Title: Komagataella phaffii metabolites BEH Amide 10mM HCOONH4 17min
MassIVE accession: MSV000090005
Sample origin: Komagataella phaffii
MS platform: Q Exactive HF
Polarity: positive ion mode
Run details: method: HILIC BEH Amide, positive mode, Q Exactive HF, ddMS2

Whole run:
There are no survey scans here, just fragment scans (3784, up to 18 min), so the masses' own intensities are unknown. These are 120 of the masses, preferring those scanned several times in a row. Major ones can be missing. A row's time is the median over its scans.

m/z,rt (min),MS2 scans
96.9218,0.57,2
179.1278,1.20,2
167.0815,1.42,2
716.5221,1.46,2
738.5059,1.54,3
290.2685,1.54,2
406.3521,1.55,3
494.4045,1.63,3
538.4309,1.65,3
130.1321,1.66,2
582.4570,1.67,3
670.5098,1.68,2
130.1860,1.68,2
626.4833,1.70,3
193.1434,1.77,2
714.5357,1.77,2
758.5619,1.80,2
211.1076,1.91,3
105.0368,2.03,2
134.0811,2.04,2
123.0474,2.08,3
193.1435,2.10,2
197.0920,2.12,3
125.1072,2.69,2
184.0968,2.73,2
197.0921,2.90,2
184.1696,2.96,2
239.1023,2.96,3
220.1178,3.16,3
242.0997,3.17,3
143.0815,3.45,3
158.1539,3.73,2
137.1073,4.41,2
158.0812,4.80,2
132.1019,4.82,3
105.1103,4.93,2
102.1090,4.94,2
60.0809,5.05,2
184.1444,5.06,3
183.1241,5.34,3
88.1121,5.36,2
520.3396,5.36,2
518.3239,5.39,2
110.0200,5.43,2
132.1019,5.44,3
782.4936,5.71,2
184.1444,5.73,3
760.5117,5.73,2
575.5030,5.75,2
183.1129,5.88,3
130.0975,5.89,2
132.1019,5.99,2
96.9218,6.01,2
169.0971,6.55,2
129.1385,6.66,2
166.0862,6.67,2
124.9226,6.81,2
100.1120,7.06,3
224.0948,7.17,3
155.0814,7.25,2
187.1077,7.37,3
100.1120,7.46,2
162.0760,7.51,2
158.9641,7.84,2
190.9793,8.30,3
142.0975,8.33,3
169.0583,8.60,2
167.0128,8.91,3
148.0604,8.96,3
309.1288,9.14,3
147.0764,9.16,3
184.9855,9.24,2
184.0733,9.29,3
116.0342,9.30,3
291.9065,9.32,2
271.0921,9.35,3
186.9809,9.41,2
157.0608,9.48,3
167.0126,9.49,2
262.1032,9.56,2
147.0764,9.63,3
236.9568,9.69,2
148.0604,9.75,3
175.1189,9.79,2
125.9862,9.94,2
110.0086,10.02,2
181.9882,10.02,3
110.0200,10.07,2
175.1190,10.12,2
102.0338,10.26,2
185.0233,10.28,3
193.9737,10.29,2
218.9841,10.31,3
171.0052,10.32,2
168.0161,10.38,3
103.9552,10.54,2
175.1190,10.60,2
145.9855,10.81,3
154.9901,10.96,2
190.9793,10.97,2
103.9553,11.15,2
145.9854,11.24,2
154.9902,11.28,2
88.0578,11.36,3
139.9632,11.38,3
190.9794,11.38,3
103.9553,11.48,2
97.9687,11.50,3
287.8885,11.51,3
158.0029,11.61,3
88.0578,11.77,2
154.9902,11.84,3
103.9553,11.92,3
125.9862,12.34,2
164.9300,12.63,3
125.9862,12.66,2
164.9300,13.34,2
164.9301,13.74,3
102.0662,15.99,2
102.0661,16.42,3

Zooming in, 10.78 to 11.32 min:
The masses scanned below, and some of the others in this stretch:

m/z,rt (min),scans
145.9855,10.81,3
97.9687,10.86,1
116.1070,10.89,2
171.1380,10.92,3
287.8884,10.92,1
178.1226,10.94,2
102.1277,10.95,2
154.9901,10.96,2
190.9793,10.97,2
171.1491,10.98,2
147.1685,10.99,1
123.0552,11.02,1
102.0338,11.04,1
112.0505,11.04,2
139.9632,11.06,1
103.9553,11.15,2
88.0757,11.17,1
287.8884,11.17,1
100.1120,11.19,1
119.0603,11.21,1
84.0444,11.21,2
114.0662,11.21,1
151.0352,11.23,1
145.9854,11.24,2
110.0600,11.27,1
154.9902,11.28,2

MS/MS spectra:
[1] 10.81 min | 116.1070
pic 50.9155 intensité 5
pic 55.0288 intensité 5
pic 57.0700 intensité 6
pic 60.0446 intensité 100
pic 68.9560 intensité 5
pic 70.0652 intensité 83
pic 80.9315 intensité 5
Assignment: Composition C6H14NO+; not identified further. (p = 1.00).
Fragment ions: 70.0652 = C4H8N+ loss of C2H6O; 60.0446 = C2H6NO+ loss of C4H8; 57.0700 = C4H9+ loss of C2H5NO

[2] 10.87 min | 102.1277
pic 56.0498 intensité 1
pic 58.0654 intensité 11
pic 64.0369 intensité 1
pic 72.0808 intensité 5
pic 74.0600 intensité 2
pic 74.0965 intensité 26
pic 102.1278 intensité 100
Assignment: Composition C6H16N+; not identified further. (p = 1.00).
Fragment ions: 102.1278 = precursor; 74.0965 = C4H12N+ loss of C2H4; 72.0808 = C4H10N+ loss of C2H6; 58.0654 = C3H8N+ loss of C3H8

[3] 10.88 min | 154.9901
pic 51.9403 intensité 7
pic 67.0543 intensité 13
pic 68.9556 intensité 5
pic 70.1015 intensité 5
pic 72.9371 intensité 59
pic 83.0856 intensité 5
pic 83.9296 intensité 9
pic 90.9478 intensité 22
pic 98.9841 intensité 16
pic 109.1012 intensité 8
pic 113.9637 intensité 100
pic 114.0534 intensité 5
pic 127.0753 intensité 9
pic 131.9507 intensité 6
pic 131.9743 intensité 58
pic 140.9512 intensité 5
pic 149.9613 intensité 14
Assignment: Likely inorganic or metal-containing ion. (p = 0.80)

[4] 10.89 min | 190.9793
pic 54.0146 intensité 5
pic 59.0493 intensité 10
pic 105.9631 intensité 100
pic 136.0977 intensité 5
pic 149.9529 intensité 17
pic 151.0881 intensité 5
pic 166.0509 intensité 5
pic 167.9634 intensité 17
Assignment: Likely inorganic or metal-containing ion. (p = 0.80)

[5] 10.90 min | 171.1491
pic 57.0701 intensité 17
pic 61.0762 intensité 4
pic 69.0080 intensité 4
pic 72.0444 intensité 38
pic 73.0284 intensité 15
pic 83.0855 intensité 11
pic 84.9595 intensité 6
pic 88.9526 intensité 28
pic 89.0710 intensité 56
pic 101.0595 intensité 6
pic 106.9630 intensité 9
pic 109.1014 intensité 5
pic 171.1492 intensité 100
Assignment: Likely formula C9H18N2O ([M+H]+, ion C9H19N2O+). (p = 0.93).
Ranked candidates for C9H18N2O [M+H]+: 3-Cyclohexyl-1,1-dimethylurea, CN(C)C(=O)NC1CCCCC1 (0.35); something else (0.65)
Fragment ions: 171.1492 = precursor; 109.1014 = C8H13+ loss of CH6N2O; 89.0710 = C3H9N2O+ loss of C6H10; 83.0855 = C6H11+ loss of C3H8N2O; 72.0444 = C3H6NO+ loss of C6H13N; 61.0762 = C2H9N2+ loss of C7H10O; 57.0701 = C4H9+ loss of C5H10N2O

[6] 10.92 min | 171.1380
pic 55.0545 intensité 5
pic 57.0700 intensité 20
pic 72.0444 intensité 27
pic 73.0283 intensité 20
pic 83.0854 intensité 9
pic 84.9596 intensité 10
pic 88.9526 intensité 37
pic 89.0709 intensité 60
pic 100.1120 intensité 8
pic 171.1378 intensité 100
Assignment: Likely formula C10H18O2 ([M+H]+, ion C10H19O2+).

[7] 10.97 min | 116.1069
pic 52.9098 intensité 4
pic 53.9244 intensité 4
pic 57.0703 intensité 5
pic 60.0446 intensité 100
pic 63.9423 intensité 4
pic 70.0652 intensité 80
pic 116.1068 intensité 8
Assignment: Composition C6H14NO+; not identified further. (p = 1.00).
Fragment ions: 116.1068 = precursor; 70.0652 = C4H8N+ loss of C2H6O; 60.0446 = C2H6NO+ loss of C4H8; 57.0703 = C4H9+ loss of C2H5NO

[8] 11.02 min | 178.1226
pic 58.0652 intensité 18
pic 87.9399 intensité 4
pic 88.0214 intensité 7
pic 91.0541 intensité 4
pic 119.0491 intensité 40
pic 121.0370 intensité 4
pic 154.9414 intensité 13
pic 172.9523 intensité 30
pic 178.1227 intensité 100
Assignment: Tentative composition C11H16NO+. (p = 0.89).
Ranked candidates for C11H16NO [M]+: trimethyl(phenacyl)azanium, C[N+](C)(C)CC(=O)c1ccccc1 (0.10); (2-formylphenyl)methyl-trimethylazanium, C[N+](C)(C)Cc1ccccc1C=O (0.08); [(E)-2-(4-hydroxyphenyl)ethenyl]-trimethylazanium, C[N+](C)(C)C=Cc1ccc(O)cc1 (0.08); trimethyl-(4-methylbenzoyl)azanium, Cc1ccc(C(=O)[N+](C)(C)C)cc1 (0.04); something else (0.70)
Fragment ions: 178.1227 = precursor; 119.0491 = C8H7O+ loss of C3H9N; 91.0541 = C7H7+ loss of C4H9NO; 58.0652 = C3H8N+ loss of C8H8O

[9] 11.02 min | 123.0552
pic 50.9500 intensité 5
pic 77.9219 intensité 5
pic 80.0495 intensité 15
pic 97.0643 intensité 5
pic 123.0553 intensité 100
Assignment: Likely formula C6H6N2O ([M+H]+, ion C6H7N2O+). (p = 0.98).
Ranked candidates for C6H6N2O [M+H]+: Nicotinamide, NC(=O)c1cccnc1 (0.48); Isonicotinamide, NC(=O)c1ccncc1 (0.15); 4H-pyrrolo[1,2-e][1,2,5]oxadiazine, C1=NOc2cccn2C1 (0.09); something else (0.28)
Fragment ions: 123.0553 = precursor; 80.0495 = C5H6N+ loss of HNCO

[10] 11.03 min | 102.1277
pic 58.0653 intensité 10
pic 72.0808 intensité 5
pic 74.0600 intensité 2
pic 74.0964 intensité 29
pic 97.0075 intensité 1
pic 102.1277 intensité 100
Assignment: Likely formula C6H15N ([M+H]+, ion C6H16N+). (p = 0.92). Class: Organonitrogen compounds.
Ranked candidates for C6H15N [M+H]+: Triethylamine, CCN(CC)CC (0.45); something else (0.55)
Fragment ions: 102.1277 = precursor; 74.0964 = C4H12N+ loss of C2H4; 72.0808 = C4H10N+ loss of C2H6; 58.0653 = C3H8N+ loss of C3H8

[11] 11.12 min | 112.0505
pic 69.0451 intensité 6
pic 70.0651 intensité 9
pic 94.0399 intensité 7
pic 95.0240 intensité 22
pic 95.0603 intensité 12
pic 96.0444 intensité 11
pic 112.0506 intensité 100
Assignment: Likely formula C4H5N3O ([M+H]+, ion C4H6N3O+). (p = 0.98).
Ranked candidates for C4H5N3O [M+H]+: Cytosine, N=c1ccnc(O)[nH]1 (0.19); Isocytosine, Nc1nc(=O)cc[nH]1 (0.05); 4-methanimidoyl-1,3-dihydroimidazol-2-one, N=Cc1c[nH]c(=O)[nH]1 (0.03); something else (0.73)
Fragment ions: 112.0506 = precursor; 95.0240 = C4H3N2O+ loss of NH3; 94.0399 = C4H4N3+ loss of H2O; 69.0451 = C3H5N2+ loss of HNCO

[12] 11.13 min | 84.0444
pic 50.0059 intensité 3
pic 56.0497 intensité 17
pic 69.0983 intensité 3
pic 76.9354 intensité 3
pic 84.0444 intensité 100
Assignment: Likely formula C4H5NO ([M+H]+, ion C4H6NO+). (p = 0.90).
Ranked candidates for C4H5NO [M+H]+: allyl isocyanate, C=CCN=C=O (0.07); 3-methylideneazetidin-2-one, C=C1CNC1=O (0.05); 3-ethenylaziridin-2-one, C=CC1NC1=O (0.03); something else (0.85)
Fragment ions: 84.0444 = precursor; 56.0497 = C3H6N+ loss of CO

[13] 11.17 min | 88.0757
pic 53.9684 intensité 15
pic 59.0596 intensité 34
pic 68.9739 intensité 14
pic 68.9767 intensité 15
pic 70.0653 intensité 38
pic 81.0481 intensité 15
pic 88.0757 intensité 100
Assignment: Likely formula C4H9NO ([M+H]+, ion C4H10NO+).

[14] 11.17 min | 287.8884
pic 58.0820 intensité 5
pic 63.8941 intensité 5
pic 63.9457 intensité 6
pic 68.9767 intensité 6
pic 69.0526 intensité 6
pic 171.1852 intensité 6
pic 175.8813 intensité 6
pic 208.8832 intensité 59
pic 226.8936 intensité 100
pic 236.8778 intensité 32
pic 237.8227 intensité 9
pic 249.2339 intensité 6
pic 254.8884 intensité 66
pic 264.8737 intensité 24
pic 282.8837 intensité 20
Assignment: Likely inorganic or metal-containing ion. (p = 0.80)

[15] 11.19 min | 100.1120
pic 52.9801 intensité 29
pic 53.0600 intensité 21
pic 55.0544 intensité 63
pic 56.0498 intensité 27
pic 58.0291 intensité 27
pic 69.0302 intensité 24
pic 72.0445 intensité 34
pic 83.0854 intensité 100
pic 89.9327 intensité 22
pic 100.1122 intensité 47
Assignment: [M+H]+ of C6H13N; best candidate, uncertain: Cyclohexylamine, NC1CCCCC1. (p = 0.52).
Ranked candidates for C6H13N [M+H]+: Cyclohexylamine, NC1CCCCC1 (0.52); something else (0.48)
Fragment ions: 100.1122 = precursor; 83.0854 = C6H11+ loss of NH3; 56.0498 = C3H6N+ loss of C3H8; 55.0544 = C4H7+ loss of C2H7N

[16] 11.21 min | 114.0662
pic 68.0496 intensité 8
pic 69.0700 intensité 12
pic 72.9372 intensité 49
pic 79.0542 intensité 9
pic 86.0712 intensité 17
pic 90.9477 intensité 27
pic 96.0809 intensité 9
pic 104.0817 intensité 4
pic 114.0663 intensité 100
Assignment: Tentative composition C4H8N3O+.

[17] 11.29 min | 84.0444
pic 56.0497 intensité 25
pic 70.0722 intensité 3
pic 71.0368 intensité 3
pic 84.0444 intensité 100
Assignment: Likely formula C4H5NO ([M+H]+, ion C4H6NO+). (p = 0.91).
Ranked candidates for C4H5NO [M+H]+: allyl isocyanate, C=CCN=C=O (0.06); 3-methylideneazetidin-2-one, C=C1CNC1=O (0.04); something else (0.90)
Fragment ions: 84.0444 = precursor; 56.0497 = C3H6N+ loss of CO

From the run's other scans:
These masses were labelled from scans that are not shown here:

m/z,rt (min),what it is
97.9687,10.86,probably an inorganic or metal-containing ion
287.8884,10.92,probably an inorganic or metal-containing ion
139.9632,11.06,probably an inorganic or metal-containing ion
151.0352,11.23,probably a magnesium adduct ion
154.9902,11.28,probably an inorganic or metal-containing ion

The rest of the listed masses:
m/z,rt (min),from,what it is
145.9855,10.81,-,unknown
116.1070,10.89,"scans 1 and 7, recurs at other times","C6H14NO+ (perhaps background, or a peak's tail)"
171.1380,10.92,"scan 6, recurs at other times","probably C10H18O2 [M+H]+ (perhaps background, or a peak's tail)"
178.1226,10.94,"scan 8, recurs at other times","tentatively C11H16NO+ (perhaps background, or a peak's tail)"
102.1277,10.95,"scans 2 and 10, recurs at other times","probably C6H15N [M+H]+ (perhaps background, or a peak's tail)"
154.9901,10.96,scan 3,probably an inorganic or metal-containing ion
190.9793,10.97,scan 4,probably an inorganic or metal-containing ion
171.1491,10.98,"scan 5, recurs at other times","probably C9H18N2O [M+H]+ (perhaps background, or a peak's tail)"
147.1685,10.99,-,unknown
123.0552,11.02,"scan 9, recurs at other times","probably C6H6N2O [M+H]+ (perhaps background, or a peak's tail)"
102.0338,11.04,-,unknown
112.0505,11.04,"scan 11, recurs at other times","probably C4H5N3O [M+H]+ (perhaps background, or a peak's tail)"
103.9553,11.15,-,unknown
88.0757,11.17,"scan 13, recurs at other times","probably C4H9NO [M+H]+ (perhaps background, or a peak's tail)"
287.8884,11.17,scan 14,probably an inorganic or metal-containing ion
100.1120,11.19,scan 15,"tentatively Cyclohexylamine, C6H13N [M+H]+, usually a lab contaminant"
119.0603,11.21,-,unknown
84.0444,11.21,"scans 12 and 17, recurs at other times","probably C4H5NO [M+H]+ (perhaps background, or a peak's tail)"
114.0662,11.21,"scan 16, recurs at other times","tentatively C4H8N3O+ (perhaps background, or a peak's tail)"
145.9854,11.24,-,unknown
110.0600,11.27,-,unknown